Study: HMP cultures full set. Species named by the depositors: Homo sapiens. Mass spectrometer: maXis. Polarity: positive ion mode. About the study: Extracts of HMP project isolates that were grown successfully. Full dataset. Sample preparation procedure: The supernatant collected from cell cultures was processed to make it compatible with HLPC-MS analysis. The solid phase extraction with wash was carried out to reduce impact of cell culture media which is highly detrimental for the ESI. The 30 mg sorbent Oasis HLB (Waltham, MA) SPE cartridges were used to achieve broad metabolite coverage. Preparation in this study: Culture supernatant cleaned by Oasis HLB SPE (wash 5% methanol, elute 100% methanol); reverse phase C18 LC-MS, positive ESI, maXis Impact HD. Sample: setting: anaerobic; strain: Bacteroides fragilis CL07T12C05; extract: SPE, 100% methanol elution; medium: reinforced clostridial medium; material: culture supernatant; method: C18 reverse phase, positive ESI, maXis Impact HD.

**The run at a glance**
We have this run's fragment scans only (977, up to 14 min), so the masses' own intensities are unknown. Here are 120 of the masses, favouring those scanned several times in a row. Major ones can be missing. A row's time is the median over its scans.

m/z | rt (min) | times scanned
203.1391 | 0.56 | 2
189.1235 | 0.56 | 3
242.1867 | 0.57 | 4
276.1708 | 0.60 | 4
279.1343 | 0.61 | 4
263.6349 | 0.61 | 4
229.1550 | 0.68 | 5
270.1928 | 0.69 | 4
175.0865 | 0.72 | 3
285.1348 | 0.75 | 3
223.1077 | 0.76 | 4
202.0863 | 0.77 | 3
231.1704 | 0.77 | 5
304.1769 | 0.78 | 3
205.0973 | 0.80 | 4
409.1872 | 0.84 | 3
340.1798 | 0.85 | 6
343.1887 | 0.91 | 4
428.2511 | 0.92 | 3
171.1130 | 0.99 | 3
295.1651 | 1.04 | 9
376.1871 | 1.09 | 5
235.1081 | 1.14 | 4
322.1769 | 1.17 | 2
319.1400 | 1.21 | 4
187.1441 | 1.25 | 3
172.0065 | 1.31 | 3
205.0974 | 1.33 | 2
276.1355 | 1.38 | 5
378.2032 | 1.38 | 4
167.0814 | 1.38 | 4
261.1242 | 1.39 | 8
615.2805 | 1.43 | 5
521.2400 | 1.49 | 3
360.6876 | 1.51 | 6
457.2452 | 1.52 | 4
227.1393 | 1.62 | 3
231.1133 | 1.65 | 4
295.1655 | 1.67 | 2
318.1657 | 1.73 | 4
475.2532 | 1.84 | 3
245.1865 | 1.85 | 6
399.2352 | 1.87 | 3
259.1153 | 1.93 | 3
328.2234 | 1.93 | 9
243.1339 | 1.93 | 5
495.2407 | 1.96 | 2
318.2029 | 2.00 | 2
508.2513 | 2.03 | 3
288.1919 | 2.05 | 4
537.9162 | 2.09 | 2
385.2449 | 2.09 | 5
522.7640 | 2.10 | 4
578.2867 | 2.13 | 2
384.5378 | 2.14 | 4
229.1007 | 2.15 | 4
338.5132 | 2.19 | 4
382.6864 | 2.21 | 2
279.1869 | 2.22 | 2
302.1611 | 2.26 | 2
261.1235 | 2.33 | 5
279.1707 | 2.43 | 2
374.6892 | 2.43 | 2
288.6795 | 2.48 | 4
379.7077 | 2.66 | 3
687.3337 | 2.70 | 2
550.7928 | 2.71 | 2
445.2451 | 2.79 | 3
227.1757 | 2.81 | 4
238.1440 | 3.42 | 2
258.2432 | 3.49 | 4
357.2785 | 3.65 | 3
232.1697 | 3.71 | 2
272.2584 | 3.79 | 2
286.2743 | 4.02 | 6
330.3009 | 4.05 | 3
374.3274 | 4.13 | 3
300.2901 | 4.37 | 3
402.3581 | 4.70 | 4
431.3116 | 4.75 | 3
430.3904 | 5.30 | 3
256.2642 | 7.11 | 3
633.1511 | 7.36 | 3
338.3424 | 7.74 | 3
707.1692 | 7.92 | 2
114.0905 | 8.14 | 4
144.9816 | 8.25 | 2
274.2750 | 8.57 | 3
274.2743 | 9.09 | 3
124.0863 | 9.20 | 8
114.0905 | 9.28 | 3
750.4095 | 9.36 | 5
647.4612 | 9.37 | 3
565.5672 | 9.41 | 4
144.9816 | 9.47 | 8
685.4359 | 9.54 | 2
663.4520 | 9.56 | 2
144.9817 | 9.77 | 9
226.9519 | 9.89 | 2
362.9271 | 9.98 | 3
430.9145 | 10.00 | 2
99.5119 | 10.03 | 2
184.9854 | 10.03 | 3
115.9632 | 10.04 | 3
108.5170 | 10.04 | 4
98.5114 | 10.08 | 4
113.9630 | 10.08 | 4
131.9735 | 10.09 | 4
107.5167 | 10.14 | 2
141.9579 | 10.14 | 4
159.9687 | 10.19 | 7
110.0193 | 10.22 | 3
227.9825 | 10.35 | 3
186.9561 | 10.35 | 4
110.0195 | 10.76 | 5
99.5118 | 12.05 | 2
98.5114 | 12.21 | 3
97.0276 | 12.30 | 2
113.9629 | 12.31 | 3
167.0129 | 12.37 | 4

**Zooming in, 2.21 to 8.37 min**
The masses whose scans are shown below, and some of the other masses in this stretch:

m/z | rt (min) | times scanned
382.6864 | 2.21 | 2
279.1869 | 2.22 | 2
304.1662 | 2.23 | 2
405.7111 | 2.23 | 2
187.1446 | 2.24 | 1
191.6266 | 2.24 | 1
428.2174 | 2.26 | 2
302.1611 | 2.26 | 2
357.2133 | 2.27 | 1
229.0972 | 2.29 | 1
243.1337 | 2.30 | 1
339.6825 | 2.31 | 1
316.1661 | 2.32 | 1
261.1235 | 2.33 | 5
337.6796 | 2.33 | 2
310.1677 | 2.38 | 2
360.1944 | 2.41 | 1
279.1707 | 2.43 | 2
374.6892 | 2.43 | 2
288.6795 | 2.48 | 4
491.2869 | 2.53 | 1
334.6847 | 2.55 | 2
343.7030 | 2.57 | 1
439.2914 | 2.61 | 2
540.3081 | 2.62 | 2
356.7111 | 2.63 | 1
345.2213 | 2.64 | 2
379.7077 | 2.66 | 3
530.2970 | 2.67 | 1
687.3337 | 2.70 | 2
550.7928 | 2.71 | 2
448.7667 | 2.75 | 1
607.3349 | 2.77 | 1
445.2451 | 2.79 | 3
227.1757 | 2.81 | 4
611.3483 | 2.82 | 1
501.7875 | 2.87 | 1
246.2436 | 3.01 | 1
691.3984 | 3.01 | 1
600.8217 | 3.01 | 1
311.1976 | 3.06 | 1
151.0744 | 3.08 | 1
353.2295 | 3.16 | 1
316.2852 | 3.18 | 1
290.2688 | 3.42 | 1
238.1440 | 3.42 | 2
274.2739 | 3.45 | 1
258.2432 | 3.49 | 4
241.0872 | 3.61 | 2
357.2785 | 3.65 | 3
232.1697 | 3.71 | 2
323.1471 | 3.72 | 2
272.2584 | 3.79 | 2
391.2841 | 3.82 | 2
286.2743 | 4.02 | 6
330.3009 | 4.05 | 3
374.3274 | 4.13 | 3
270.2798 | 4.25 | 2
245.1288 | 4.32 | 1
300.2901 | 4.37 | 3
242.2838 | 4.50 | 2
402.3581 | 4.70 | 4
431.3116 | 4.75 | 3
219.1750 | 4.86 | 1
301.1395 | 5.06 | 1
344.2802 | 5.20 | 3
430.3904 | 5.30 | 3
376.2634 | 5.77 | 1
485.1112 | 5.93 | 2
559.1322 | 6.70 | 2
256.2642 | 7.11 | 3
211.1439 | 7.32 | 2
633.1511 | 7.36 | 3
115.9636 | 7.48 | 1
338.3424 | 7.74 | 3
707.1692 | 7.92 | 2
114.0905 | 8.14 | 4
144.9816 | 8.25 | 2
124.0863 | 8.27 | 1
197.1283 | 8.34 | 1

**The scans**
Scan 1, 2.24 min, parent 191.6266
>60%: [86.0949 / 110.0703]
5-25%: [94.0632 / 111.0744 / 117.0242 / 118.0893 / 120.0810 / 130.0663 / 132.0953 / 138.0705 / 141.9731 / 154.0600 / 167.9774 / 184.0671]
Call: No confident formula. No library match.

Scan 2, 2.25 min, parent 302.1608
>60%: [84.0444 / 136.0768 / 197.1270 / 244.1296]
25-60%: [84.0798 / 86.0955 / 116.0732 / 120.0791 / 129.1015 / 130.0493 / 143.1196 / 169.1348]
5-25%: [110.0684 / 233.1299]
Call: By mass alone: 130.0493 C5H8NO3+, 86.0955 C5H12N+, 84.0798 C5H10N+, 84.0444 C4H6NO+. No confident formula. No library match.

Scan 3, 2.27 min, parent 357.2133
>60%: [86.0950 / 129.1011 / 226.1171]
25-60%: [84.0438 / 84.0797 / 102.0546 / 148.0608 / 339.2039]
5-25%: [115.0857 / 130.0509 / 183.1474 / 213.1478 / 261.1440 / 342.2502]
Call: Ion C16H29N4O5+, likely [M+H]+ of C16H28N4O5; structure open.
Peak assignments:
84.0438 C4H6NO+
84.0797 C5H10N+
86.0950 C5H12N+
102.0546 C4H8NO2+
115.0857 C5H11N2O+
129.1011 C6H13N2O+
130.0509 C8H6N2+•
148.0608 C5H10NO4+
183.1474 C10H19N2O+ (loss of C6H10N2O4)
213.1478 C12H21O3+ (loss of C4H8N4O2)
226.1171 C10H16N3O3+ (loss of C6H13NO2)
261.1440 C11H21N2O5+ (loss of C5H8N2)
339.2039 C16H27N4O4+ (loss of H2O)

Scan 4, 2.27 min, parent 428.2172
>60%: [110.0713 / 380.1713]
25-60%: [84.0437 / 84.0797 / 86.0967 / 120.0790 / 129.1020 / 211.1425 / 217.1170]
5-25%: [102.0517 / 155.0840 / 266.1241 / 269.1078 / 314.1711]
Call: Tentative composition C23H30N3O5+.
Peak assignments:
84.0437 C4H6NO+
84.0797 C5H10N+
86.0967 C5H12N+
110.0713 C5H8N3+
129.1020 C6H13N2O+
155.0840 C12H11+
211.1425 C11H19N2O2+
217.1170 C9H17N2O4+
266.1241 C13H18N2O4+•
314.1711 C14H24N3O5+ (loss of C9H6)
380.1713 C22H24N2O4+•

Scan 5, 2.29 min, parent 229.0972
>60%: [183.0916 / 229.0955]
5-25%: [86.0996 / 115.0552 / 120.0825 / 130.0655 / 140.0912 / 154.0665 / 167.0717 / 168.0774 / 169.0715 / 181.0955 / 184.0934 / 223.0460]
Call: Ion C13H13N2O2+, likely [M+H]+ of C13H12N2O2; structure open.
Peak assignments:
130.0655 C9H8N+ (loss of C4H5NO2)
183.0916 C12H11N2+ (loss of CH2O2)
229.0955 precursor
Structure candidates for C13H12N2O2 [M+H]+, most likely first:
CC1=NC(C(=O)O)Cc2c1[nH]c1ccccc21: 0.06
1,4,5,10-tetrahydrophenazine-1-carboxylic acid, O=C(O)C1C=CCC2=C1Nc1ccccc1N2: 0.04
Cc1cc(-c2cccc(N)c2)cc(C(=O)O)n1 (in silico): 0.03
something else: 0.87

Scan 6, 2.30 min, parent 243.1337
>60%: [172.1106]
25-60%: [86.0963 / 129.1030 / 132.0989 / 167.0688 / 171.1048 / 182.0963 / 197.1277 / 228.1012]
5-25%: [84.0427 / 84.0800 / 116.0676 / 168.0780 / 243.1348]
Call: The ion is C11H19N2O4+. This scan alone may not settle the call.

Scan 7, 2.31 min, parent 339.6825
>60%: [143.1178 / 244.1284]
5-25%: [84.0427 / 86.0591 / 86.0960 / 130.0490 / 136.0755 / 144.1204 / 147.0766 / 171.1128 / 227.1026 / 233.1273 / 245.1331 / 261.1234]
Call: By mass alone: 130.0490 C5H8NO3+, 86.0960 C5H12N+, 86.0591 C4H8NO+. No confident formula. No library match.

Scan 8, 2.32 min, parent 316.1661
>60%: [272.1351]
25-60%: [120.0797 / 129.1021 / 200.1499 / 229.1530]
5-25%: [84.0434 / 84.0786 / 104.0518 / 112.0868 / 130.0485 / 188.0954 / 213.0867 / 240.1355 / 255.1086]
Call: No confident formula. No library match.

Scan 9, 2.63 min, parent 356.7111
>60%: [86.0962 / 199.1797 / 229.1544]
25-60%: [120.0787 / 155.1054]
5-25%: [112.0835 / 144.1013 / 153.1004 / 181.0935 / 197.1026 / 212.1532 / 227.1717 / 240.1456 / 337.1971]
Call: By mass alone: 86.0962 C5H12N+. No confident formula. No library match.

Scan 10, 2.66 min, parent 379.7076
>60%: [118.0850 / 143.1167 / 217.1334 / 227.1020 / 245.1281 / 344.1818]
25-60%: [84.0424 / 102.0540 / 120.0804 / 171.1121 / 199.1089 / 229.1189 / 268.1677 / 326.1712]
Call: By mass alone: 120.0804 C8H10N+, 118.0850 C5H12NO2+, 102.0540 C4H8NO2+. No confident formula. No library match.

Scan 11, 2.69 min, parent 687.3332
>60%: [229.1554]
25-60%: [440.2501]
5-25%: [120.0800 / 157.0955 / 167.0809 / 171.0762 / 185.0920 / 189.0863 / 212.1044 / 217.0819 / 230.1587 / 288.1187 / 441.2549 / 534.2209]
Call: By mass alone: 120.0800 C8H10N+. No confident formula. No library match.

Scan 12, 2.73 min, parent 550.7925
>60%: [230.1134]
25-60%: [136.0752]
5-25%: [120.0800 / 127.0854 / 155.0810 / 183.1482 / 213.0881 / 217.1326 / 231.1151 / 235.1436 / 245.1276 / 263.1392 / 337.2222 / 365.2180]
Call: By mass alone: 120.0800 C8H10N+. No confident formula. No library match.

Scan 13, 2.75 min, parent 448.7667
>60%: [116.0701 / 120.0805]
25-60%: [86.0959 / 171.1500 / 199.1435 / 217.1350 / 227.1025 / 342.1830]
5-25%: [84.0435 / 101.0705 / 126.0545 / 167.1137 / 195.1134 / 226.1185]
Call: By mass alone: 171.1500 C9H19N2O+, 120.0805 C8H10N+, 116.0701 C5H10NO2+, 101.0705 C4H9N2O+, 86.0959 C5H12N+. No confident formula. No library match.

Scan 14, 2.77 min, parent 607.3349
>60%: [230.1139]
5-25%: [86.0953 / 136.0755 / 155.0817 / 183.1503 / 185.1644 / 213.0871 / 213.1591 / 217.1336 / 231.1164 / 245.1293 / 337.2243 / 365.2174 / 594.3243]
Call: By mass alone: 86.0953 C5H12N+. No confident formula. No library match.

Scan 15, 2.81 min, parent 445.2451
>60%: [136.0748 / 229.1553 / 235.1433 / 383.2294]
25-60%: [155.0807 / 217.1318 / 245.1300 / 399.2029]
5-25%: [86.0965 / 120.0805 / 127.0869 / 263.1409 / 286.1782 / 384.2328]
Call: Mass differences fit C2H6O to 399.2029. By mass alone: 127.0869 C6H11N2O+, 120.0805 C8H10N+, 86.0965 C5H12N+. No confident formula. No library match.

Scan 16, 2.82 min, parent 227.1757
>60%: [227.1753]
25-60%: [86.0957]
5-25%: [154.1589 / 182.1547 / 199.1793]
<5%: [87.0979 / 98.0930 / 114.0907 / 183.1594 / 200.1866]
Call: [M+H]+ of C12H22N2O2; a weak lead is Cyclo(L-leucyl-leucyl), CC(C)CC1NC(=O)C(CC(C)C)NC1=O or something close to it. Class: Carboxylic acids and derivatives.
Peak assignments:
86.0957 C5H12N+ (loss of C7H11NO2)
114.0907 C6H12NO+ (loss of C6H11NO)
154.1589 C10H20N+ (loss of C2H3NO2)
182.1547 C11H20NO+ (loss of CH3NO)
199.1793 C11H23N2O+ (loss of CO)
227.1753 precursor

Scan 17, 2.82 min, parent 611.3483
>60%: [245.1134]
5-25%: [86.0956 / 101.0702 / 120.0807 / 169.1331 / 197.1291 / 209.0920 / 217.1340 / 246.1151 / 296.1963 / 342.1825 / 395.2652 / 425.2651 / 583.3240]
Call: By mass alone: 120.0807 C8H10N+, 101.0702 C4H9N2O+, 86.0956 C5H12N+. No confident formula. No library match.

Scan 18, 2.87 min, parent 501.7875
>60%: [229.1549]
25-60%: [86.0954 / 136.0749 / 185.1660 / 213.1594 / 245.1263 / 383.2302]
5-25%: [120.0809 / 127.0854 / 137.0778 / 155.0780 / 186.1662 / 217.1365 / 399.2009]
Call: By mass alone: 120.0809 C8H10N+, 86.0954 C5H12N+. No confident formula. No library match.

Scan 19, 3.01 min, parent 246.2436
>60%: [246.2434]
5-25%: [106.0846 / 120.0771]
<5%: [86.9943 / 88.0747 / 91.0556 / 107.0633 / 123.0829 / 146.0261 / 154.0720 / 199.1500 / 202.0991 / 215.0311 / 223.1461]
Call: Tentative composition C14H32NO2+.

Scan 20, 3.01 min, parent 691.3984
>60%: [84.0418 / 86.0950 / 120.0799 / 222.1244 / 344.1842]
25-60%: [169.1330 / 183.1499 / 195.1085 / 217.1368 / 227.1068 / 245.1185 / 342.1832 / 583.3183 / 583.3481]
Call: By mass alone: 86.0950 C5H12N+. No confident formula. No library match.

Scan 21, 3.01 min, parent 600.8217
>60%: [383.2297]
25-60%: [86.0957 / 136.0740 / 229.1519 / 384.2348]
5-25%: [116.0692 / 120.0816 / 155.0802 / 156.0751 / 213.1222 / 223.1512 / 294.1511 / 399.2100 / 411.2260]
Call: By mass alone: 120.0816 C8H10N+, 116.0692 C5H10NO2+, 86.0957 C5H12N+. No confident formula. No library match.

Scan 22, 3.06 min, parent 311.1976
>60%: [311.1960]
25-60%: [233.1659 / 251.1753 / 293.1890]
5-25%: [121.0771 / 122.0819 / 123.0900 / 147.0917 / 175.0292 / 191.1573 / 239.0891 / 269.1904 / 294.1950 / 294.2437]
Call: Mass differences fit C2H4O2 to 251.1753. No confident formula. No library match.

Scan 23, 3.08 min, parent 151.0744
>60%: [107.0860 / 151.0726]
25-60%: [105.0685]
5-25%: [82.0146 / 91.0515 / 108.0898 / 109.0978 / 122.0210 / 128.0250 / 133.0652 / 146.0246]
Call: Mass differences fit CH2O2 to 105.0685. Formula candidates: C9H11O2+ 0.83. The first would be C9H10O2 as [M+H]+. Assuming C9H11O2+: fragment formulas: 133.0652 C9H9O+, 107.0860 C8H11+, 105.0685 C8H9+. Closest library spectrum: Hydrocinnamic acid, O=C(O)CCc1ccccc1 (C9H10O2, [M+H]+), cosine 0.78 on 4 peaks; too weak to name it.

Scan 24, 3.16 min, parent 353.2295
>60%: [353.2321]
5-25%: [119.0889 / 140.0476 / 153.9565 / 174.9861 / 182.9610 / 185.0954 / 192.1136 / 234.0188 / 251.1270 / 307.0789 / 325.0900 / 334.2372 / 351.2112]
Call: Tentative composition C20H33O5+. This spectrum alone may not be enough to confirm it.

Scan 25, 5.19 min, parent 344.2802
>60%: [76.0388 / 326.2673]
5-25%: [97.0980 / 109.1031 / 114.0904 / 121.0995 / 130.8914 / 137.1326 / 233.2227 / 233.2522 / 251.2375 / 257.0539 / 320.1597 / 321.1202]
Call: The ion is C19H38NO4+.
Peak assignments:
76.0388 C2H6NO2+
114.0904 C6H12NO+
137.1326 C10H17+
251.2375 C17H31O+ (loss of C2H7NO3)
326.2673 C19H36NO3+ (loss of H2O)

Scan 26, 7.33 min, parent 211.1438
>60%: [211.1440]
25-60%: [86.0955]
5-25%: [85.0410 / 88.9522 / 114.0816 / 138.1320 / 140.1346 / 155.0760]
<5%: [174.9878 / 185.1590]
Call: Ion C11H19N2O2+, likely [M+H]+ of C11H18N2O2; structure open.

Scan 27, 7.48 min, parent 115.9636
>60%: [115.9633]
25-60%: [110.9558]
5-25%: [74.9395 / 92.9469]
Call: Reads as inorganic or metal-containing ion.

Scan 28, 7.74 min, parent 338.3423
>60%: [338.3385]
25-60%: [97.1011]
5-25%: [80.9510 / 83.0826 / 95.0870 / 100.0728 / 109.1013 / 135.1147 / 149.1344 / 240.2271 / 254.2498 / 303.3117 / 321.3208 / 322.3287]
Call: Probably FA 22:1 amide, C22H43NO, as [M+H]+.

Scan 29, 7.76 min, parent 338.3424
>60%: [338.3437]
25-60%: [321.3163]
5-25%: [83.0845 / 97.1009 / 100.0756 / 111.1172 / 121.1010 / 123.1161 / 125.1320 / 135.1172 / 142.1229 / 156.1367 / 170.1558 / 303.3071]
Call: Ion C22H44NO+, likely [M+H]+ of C22H43NO; structure open.
Peak assignments:
83.0845 C6H11+
97.1009 C7H13+
100.0756 C5H10NO+
111.1172 C8H15+
121.1010 C9H13+
123.1161 C9H15+
125.1320 C9H17+
135.1172 C10H15+
142.1229 C8H16NO+ (loss of C14H28)
156.1367 C9H18NO+ (loss of C13H26)
321.3163 C22H41O+ (loss of NH3)
338.3437 precursor

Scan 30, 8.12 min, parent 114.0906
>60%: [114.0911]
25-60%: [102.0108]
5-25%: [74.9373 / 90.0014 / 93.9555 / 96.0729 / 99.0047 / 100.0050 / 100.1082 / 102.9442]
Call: Tentative composition C6H12NO+. This scan alone may not settle the call. Much of the strong signal is not assigned to this ion.

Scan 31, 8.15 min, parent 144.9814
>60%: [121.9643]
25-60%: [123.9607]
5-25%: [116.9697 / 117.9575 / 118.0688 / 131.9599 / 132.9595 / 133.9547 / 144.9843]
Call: Reads as inorganic or metal-containing ion.

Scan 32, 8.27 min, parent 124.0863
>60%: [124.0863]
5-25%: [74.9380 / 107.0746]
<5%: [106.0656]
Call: Tentative composition C6H10N3+.

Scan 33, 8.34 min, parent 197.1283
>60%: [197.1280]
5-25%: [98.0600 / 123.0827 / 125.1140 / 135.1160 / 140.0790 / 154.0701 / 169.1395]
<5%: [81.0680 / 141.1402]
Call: Ion C10H17N2O2+, likely [M+H]+ of C10H16N2O2; structure open.

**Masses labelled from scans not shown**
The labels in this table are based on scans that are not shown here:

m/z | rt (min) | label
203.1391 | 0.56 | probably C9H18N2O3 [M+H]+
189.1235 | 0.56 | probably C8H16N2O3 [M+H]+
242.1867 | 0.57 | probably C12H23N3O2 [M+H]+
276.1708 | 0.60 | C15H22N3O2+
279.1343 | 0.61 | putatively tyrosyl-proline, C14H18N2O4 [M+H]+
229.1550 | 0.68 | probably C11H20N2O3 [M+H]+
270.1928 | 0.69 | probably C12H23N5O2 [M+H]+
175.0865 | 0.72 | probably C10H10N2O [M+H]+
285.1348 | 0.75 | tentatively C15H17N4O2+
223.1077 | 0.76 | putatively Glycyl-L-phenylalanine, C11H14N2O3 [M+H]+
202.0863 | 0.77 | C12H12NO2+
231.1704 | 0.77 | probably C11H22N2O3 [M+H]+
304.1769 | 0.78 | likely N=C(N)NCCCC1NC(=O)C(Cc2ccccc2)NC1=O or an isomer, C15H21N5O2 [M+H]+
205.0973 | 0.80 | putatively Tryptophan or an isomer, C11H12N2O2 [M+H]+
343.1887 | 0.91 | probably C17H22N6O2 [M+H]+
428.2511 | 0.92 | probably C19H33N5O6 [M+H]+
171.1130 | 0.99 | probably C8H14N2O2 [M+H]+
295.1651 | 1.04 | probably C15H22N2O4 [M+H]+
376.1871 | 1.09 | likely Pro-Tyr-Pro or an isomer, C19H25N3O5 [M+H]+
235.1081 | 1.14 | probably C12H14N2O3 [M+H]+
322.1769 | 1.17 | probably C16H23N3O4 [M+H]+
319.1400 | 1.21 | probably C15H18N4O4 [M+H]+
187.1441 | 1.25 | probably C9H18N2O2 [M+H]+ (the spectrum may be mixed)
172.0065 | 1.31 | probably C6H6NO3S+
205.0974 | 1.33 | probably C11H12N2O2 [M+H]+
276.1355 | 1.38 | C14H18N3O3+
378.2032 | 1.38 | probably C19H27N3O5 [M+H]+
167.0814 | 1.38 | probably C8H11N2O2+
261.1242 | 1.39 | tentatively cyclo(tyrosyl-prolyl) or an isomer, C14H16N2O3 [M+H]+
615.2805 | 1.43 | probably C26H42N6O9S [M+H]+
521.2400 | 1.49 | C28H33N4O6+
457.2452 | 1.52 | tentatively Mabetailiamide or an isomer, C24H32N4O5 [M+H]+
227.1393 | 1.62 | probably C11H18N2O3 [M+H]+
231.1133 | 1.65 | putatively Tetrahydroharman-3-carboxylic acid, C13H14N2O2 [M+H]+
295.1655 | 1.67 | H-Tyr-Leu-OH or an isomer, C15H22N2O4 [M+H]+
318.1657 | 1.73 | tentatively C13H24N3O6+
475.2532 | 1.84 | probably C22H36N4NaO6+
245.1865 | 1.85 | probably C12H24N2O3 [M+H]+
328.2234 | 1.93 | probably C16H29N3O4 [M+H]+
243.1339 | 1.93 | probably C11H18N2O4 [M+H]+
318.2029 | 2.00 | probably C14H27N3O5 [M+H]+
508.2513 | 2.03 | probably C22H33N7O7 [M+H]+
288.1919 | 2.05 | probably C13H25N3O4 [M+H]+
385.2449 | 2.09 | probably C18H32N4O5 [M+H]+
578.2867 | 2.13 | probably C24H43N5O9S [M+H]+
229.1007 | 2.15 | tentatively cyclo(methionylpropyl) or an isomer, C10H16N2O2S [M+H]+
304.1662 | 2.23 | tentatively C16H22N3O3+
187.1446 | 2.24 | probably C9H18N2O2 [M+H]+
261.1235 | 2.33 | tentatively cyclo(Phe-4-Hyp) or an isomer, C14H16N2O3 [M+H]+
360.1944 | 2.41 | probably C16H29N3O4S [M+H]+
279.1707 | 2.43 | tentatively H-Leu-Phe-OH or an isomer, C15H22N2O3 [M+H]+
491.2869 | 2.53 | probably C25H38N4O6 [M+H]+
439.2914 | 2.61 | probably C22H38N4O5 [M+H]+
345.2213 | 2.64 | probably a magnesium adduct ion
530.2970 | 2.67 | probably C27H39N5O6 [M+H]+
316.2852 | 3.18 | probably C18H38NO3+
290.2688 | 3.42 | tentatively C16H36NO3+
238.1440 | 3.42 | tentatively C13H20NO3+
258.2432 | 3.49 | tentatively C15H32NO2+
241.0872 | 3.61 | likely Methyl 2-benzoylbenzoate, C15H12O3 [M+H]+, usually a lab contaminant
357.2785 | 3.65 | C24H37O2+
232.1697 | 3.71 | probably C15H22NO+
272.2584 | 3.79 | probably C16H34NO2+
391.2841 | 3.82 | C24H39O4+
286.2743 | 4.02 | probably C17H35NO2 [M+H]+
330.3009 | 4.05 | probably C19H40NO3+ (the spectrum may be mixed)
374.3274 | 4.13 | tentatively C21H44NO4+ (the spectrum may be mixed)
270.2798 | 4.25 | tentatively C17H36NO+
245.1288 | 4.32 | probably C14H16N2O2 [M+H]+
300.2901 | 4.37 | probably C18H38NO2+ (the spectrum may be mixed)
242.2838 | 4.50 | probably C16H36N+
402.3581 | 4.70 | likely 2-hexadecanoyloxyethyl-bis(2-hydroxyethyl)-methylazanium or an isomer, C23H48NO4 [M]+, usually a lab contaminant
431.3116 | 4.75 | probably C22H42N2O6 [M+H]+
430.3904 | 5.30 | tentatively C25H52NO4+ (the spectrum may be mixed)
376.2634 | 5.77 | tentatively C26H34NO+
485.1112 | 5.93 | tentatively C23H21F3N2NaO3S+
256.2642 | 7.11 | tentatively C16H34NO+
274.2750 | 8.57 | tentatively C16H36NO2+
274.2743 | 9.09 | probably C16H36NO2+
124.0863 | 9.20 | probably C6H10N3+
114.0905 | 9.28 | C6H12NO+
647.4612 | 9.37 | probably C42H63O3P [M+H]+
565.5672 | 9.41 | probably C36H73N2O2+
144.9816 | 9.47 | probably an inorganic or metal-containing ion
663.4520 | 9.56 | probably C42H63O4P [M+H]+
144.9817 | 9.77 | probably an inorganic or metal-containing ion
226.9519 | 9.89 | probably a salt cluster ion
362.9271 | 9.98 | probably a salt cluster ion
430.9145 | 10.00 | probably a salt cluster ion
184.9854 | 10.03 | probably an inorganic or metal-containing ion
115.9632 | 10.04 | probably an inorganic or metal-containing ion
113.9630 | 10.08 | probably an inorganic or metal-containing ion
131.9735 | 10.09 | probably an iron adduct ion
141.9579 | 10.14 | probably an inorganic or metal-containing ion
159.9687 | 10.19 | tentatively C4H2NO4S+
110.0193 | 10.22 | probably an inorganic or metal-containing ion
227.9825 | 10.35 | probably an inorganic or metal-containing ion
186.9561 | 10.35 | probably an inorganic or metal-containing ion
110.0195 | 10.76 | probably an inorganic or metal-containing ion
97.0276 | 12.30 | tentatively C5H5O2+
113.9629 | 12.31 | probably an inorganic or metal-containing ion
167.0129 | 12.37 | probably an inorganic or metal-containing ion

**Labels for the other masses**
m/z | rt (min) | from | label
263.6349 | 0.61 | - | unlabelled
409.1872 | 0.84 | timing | probably [2M+H]+ of the molecule that gives 205.0973 (putatively Tryptophan or an isomer)
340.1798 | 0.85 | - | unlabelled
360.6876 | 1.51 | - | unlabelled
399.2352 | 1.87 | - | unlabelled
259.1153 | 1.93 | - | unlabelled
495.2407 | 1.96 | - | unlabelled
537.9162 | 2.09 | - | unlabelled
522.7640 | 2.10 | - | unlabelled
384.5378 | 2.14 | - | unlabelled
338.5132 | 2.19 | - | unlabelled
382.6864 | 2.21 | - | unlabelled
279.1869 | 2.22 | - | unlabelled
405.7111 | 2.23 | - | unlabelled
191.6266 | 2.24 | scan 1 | unlabelled
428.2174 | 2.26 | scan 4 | tentatively C23H30N3O5+
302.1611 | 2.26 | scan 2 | unlabelled
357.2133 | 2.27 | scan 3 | probably C16H28N4O5 [M+H]+
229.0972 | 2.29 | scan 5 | probably C13H12N2O2 [M+H]+
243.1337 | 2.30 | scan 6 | probably C11H19N2O4+
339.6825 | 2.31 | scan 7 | unlabelled
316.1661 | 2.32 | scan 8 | unlabelled
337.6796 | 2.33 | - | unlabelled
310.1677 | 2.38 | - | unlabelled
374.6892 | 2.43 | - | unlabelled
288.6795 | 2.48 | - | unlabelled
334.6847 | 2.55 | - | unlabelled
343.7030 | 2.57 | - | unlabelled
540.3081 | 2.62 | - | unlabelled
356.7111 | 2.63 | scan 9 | unlabelled
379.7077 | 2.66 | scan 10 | unlabelled
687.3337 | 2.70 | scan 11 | unlabelled
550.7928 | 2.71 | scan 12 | unlabelled
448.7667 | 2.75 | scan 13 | unlabelled
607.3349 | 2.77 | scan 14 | unlabelled
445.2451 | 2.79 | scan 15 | unlabelled
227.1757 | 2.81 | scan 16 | tentatively Cyclo(L-leucyl-leucyl) or an isomer, C12H22N2O2 [M+H]+
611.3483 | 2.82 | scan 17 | unlabelled
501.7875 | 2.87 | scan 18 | unlabelled
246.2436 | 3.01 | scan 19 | tentatively C14H32NO2+
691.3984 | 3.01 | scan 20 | unlabelled
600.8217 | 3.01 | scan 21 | unlabelled
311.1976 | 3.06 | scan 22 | unlabelled
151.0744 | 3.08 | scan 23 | unlabelled
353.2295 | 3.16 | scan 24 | tentatively C20H33O5+
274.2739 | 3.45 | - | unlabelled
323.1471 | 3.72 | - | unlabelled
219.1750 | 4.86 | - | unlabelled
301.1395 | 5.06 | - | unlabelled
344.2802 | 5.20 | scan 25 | C19H38NO4+
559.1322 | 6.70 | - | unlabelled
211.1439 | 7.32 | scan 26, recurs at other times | probably C11H18N2O2 [M+H]+ (perhaps background, or a peak's tail)
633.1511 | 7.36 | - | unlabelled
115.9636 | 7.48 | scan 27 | probably an inorganic or metal-containing ion
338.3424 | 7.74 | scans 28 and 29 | likely FA 22:1 amide, C22H43NO [M+H]+, usually a lab contaminant
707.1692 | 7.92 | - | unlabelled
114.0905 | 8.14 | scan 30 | tentatively C6H12NO+ (the spectrum may be mixed)
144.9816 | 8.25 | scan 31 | probably an inorganic or metal-containing ion
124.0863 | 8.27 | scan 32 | tentatively C6H10N3+
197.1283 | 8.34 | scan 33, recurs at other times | probably C10H16N2O2 [M+H]+ (perhaps background, or a peak's tail)
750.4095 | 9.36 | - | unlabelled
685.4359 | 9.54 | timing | probably [M+Na]+ of the molecule that gives 663.4520 (C42H63O4P)
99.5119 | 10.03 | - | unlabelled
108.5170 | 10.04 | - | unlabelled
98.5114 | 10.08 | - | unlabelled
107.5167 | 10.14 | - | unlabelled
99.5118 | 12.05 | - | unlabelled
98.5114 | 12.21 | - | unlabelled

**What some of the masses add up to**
- At 0.80 min, 2 masses probably come from one molecule, putatively Tryptophan or an isomer (C11H12N2O2): 205.0973 [M+H]+ and 409.1872 [2M+H]+.
- At 9.56 min, 2 masses probably come from one molecule, C42H63O4P: 663.4520 [M+H]+ and 685.4359 [M+Na]+.